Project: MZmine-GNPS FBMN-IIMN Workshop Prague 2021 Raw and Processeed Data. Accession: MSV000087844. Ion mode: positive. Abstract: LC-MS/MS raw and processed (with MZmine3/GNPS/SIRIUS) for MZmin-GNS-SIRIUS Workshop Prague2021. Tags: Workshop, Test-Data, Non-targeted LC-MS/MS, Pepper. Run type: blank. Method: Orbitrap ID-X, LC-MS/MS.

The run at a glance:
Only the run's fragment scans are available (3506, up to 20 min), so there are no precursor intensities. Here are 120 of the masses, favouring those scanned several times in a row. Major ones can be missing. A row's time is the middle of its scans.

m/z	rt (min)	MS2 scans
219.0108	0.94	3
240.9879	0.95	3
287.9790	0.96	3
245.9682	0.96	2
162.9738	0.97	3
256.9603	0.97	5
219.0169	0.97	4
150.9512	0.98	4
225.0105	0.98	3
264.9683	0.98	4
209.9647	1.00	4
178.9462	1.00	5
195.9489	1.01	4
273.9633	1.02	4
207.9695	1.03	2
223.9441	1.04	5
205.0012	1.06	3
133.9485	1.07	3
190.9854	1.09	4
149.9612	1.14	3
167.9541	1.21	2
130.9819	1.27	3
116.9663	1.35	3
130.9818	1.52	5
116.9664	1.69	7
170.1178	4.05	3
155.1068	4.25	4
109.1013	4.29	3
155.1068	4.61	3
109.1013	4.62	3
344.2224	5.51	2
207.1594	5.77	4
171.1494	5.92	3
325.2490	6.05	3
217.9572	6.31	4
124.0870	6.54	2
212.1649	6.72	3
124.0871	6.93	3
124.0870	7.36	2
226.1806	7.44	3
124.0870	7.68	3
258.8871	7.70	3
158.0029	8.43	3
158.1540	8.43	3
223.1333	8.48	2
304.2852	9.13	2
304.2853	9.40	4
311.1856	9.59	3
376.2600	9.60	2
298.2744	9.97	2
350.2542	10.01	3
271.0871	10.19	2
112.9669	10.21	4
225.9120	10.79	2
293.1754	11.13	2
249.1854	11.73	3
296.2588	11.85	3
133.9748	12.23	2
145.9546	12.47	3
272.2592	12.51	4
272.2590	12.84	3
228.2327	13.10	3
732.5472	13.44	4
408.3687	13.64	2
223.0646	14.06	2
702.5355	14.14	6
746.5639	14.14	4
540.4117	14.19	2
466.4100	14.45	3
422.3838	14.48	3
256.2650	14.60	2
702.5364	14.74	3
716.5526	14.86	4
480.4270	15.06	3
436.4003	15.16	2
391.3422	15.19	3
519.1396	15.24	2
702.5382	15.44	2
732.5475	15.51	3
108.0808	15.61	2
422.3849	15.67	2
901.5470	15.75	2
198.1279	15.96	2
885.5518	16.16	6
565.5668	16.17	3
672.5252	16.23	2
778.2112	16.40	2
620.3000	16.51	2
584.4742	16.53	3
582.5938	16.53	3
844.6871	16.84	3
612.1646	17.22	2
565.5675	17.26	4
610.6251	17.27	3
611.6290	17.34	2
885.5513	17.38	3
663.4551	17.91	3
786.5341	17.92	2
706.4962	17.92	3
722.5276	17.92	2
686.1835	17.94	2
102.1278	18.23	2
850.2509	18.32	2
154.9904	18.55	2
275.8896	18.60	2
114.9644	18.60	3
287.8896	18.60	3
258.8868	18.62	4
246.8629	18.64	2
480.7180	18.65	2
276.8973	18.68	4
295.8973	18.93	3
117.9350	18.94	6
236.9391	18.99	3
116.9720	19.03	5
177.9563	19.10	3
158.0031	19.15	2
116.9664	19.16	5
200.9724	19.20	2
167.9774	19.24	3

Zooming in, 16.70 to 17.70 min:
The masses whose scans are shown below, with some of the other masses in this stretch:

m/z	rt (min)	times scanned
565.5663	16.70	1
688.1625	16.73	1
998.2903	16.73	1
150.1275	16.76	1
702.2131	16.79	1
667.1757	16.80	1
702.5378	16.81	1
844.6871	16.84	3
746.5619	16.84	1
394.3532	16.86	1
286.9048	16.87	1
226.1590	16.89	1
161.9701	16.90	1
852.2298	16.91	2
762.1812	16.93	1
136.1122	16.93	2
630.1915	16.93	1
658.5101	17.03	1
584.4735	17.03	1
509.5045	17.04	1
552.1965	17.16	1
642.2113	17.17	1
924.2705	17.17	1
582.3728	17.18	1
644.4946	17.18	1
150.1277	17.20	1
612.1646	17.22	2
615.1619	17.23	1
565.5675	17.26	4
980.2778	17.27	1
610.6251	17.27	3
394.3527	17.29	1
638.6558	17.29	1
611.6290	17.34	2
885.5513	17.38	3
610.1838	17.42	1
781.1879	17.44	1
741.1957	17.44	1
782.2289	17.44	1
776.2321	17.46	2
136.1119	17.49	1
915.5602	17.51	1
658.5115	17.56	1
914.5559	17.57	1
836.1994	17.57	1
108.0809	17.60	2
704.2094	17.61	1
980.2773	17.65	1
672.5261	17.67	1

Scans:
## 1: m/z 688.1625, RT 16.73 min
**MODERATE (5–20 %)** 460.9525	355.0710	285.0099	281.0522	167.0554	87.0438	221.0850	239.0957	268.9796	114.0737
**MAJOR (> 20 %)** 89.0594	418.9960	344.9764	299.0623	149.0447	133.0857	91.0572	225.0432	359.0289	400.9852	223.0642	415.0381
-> Formula: undetermined. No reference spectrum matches.

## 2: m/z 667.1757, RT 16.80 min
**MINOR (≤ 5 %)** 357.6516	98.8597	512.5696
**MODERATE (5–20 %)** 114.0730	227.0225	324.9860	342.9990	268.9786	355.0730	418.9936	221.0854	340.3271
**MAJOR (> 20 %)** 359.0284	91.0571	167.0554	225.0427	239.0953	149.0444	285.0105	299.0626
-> Likely siloxane background ion. (p = 0.95)

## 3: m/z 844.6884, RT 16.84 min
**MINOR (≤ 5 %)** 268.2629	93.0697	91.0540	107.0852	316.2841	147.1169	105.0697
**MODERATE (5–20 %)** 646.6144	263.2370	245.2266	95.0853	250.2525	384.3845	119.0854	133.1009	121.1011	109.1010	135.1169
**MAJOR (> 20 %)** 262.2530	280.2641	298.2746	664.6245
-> Ion C48H94NO10+, likely [M+H]+ of C48H93NO10; structure open. (p = 0.92).
Peaks:
  91.0540: C7H7+
  93.0697: C7H9+
  95.0853: C7H11+
  107.0852: C8H11+
  109.1010: C8H13+
  119.0854: C9H11+
  121.1011: C9H13+
  133.1009: C10H13+
  135.1169: C10H15+
  245.2266: C18H29+
  250.2525: C17H32N+
  262.2530: C18H32N+
  263.2370: C18H31O+
  268.2629: C17H34NO+
  298.2746: C18H36NO2+
  316.2841: C18H38NO3+
  646.6144: C42H80NO3+
  664.6245: C42H82NO4+

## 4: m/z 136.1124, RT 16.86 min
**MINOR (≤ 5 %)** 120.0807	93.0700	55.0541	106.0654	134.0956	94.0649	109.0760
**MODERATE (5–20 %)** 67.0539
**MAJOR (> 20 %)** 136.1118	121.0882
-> The ion is C9H14N+. (p = 1.00).
Peaks:
  67.0539: C5H7+ loss of C4H7N
  120.0807: C8H10N+ loss of CH4
  121.0882: C8H11N+•
  136.1118: precursor

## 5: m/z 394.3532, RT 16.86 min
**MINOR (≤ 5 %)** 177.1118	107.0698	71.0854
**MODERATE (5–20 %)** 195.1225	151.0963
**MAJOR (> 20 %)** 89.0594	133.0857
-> Ion C21H48NO5+, likely [M+NH4]+ of C21H44O5; structure open. (p = 0.96). Class: Organooxygen compounds.
Peaks:
  151.0963: C6H15O4+
  195.1225: C8H19O5+
Possible structures for C21H44O5 [M+NH4]+ (probability):
  13% 2-[2-[2-(2-tridecoxyethoxy)ethoxy]ethoxy]ethanol, CCCCCCCCCCCCCOCCOCCOCCOCCO
  6% 2-[2-[2-(2-tridecan-7-yloxyethoxy)ethoxy]ethoxy]ethanol, CCCCCCC(CCCCCC)OCCOCCOCCOCCO
  4% CCCCCCCCCCCC(C)OCCOCCOCCOCCO (in silico)
  77% none of these

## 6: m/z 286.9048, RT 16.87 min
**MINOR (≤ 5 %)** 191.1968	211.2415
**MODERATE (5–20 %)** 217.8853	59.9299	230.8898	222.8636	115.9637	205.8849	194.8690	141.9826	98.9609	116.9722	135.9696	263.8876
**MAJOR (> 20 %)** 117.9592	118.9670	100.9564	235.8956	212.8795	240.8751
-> Likely inorganic or metal-containing ion. (p = 0.80)

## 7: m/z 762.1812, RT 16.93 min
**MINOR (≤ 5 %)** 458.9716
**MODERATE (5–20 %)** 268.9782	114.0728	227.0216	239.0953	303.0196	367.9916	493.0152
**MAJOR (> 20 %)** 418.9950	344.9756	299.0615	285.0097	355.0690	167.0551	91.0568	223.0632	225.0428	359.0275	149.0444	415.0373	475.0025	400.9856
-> Likely siloxane background ion. (p = 0.95)

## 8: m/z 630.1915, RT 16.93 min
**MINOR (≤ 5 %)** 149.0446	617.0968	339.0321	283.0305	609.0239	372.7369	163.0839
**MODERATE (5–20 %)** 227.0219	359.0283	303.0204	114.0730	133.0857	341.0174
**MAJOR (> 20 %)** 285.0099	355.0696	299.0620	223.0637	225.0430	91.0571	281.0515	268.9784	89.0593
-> Formula: undetermined. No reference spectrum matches.

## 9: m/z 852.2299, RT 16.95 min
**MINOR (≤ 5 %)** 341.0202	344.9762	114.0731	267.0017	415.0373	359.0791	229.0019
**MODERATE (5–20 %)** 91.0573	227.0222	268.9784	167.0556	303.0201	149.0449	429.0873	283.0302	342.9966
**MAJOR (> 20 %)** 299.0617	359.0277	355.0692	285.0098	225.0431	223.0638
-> Likely siloxane background ion. (p = 0.95)

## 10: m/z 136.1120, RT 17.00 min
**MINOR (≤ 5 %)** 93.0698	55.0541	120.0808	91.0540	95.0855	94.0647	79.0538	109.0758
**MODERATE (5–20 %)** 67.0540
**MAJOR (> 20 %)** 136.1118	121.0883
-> The ion is C9H14N+. (p = 1.00).
Peaks:
  55.0541: C4H7+ loss of C5H7N
  67.0540: C5H7+ loss of C4H7N
  91.0540: C7H7+ loss of C2H7N
  93.0698: C7H9+ loss of C2H5N
  94.0647: C6H8N+ loss of C3H6
  95.0855: C7H11+ loss of C2H3N
  120.0808: C8H10N+ loss of CH4
  121.0883: C8H11N+•
  136.1118: precursor

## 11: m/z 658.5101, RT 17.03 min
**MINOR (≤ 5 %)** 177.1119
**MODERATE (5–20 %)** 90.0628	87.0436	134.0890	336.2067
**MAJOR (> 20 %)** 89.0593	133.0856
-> Ion C33H72NO11+, likely [M+NH4]+ of C33H68O11; structure open. (p = 0.76). Class: Organooxygen compounds.
Peaks:
  87.0436: C4H7O2+
  89.0593: C4H9O2+
  133.0856: C6H13O3+
  177.1119: C8H17O4+
Possible structures for C33H68O11 [M+NH4]+ (probability):
  11% C13-Alcohol-10-ethoxylate, CCCCCCCCCCCCCOCCOCCOCCOCCOCCOCCOCCOCCOCCOCCO
  11% CCCCCCCCCCCC(C)OCCOCCOCCOCCOCCOCCOCCOCCOCCOCCO
  5% CC(C)CCCCCCCCCCOCCOCCOCCOCCOCCOCCOCCOCCOCCOCCO
  73% none of these

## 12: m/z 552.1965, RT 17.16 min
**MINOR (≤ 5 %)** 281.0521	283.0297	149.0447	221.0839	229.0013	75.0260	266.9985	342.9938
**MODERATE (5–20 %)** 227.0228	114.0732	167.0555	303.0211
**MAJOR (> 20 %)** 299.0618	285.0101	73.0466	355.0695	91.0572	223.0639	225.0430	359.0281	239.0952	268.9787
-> Likely siloxane background ion. (p = 0.95)

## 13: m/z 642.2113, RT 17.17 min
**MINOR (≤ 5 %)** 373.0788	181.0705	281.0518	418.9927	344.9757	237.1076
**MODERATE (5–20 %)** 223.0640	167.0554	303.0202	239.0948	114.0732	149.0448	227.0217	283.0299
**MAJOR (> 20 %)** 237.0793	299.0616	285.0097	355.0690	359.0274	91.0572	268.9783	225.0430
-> Likely siloxane background ion. (p = 0.95)

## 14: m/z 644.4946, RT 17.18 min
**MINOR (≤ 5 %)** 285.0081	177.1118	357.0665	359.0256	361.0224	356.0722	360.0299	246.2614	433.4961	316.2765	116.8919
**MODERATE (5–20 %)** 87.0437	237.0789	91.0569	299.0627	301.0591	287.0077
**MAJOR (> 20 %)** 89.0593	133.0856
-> Formula: undetermined. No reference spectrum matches.

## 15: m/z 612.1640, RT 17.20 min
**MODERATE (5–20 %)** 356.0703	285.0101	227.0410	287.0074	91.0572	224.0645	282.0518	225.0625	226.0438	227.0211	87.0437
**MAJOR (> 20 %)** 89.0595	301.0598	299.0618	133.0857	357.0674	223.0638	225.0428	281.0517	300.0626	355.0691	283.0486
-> Formula: undetermined. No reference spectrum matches.

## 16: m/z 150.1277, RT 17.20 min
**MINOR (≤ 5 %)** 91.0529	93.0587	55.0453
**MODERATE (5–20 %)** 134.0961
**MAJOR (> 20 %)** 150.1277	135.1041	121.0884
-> The ion is C10H16N+. (p = 1.00).
Peaks:
  121.0884: C8H11N+•
  134.0961: C9H12N+ loss of CH4
  135.1041: C9H13N+•
  150.1277: precursor

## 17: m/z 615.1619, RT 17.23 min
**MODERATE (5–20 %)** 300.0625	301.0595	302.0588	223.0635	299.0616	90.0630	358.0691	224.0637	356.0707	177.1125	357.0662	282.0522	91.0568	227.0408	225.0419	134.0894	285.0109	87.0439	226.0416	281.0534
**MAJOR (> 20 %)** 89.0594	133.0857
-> Formula: undetermined. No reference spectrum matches.

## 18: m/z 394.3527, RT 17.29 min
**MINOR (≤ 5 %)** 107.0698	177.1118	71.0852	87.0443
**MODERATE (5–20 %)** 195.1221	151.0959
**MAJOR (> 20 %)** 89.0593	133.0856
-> Ion C21H48NO5+, likely [M+NH4]+ of C21H44O5; structure open. (p = 0.96).
Peaks:
  107.0698: C4H11O3+
  151.0959: C6H15O4+
  195.1221: C8H19O5+
Possible structures for C21H44O5 [M+NH4]+ (probability):
  13% 2-[2-[2-(2-tridecoxyethoxy)ethoxy]ethoxy]ethanol, CCCCCCCCCCCCCOCCOCCOCCOCCO
  6% 2-[2-[2-(2-tridecan-7-yloxyethoxy)ethoxy]ethoxy]ethanol, CCCCCCC(CCCCCC)OCCOCCOCCOCCO
  4% CCCCCCCCCCCC(C)OCCOCCOCCOCCO (in silico)
  77% none of these

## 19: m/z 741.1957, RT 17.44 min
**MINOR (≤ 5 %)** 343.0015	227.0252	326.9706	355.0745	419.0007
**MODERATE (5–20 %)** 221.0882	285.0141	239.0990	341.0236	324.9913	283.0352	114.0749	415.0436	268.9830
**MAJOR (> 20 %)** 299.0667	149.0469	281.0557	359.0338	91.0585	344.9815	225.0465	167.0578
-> Likely siloxane background ion. (p = 0.95)

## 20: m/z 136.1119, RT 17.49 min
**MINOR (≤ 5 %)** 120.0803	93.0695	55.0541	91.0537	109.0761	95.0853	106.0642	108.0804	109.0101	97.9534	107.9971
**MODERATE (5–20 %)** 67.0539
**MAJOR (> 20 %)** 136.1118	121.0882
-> The ion is C9H14N+. (p = 1.00).
Peaks:
  55.0541: C4H7+ loss of C5H7N
  67.0539: C5H7+ loss of C4H7N
  93.0695: C7H9+ loss of C2H5N
  120.0803: C8H10N+ loss of CH4
  121.0882: C8H11N+•
  136.1118: precursor

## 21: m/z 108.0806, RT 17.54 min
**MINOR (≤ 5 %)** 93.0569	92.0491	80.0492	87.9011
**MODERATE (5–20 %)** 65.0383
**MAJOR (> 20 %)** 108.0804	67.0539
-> The ion is C7H10N+. (p = 1.00).
Peaks:
  65.0383: C5H5+ loss of C2H5N
  67.0539: C5H7+ loss of C2H3N
  80.0492: C5H6N+ loss of C2H4
  92.0491: C6H6N+ loss of CH4
  93.0569: C6H7N+•
  108.0804: precursor

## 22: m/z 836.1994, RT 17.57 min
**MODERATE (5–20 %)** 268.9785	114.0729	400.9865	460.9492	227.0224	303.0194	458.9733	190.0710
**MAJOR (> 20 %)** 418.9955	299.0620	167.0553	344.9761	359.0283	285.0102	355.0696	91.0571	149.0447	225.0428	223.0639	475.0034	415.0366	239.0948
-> Likely siloxane background ion. (p = 0.95)

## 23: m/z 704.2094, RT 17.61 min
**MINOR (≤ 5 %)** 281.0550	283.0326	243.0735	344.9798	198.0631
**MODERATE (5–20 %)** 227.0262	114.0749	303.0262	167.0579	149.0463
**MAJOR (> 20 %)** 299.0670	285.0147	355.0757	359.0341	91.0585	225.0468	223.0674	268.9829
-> Likely siloxane background ion. (p = 0.95)

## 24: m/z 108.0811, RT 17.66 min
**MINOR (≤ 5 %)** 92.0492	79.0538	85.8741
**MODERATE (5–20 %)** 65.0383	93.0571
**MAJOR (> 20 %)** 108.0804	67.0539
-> The ion is C7H10N+. (p = 1.00). Class: Pyridines and derivatives.
Peaks:
  65.0383: C5H5+ loss of C2H5N
  67.0539: C5H7+ loss of C2H3N
  79.0538: C6H7+ loss of CH3N
  92.0492: C6H6N+ loss of CH4
  93.0571: C6H7N+•
  108.0804: precursor

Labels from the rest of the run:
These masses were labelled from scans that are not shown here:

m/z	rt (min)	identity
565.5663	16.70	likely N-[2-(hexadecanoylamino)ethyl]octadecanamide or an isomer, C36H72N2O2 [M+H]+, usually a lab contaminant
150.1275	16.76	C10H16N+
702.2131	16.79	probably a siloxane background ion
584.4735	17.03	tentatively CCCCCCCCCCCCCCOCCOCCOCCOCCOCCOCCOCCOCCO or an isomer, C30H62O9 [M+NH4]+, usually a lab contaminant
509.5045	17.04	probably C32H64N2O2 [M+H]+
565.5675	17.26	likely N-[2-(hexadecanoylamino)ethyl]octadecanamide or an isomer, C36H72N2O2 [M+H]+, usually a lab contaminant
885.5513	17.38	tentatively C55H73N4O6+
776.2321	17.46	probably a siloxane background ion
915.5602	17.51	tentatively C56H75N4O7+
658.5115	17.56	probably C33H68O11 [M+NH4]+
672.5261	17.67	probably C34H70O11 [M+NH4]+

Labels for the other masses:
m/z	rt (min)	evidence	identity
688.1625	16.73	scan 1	unassigned
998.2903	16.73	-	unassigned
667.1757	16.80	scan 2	probably a siloxane background ion
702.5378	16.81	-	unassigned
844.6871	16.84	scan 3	probably C48H93NO10 [M+H]+
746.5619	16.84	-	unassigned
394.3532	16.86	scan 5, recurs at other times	probably C21H44O5 [M+NH4]+ (perhaps background, or a peak's tail)
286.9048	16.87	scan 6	probably an inorganic or metal-containing ion
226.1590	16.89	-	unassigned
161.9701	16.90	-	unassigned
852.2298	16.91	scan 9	probably a siloxane background ion
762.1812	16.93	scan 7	probably a siloxane background ion
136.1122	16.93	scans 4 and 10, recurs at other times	C9H14N+ (perhaps background, or a peak's tail)
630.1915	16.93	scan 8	unassigned
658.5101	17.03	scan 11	probably C33H68O11 [M+NH4]+
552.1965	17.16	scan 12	probably a siloxane background ion
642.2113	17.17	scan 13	probably a siloxane background ion
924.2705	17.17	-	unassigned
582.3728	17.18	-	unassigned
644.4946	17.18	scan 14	unassigned
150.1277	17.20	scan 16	C10H16N+
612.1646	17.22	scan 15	unassigned
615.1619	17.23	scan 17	unassigned
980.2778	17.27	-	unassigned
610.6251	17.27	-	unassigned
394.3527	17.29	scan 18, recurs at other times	probably C21H44O5 [M+NH4]+ (perhaps background, or a peak's tail)
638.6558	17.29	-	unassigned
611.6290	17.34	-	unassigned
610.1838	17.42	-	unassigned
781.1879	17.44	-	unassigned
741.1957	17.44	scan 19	probably a siloxane background ion
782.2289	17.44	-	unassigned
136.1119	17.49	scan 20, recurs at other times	C9H14N+ (perhaps background, or a peak's tail)
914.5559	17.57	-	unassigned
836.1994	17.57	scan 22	probably a siloxane background ion
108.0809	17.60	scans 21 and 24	C7H10N+
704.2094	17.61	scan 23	probably a siloxane background ion
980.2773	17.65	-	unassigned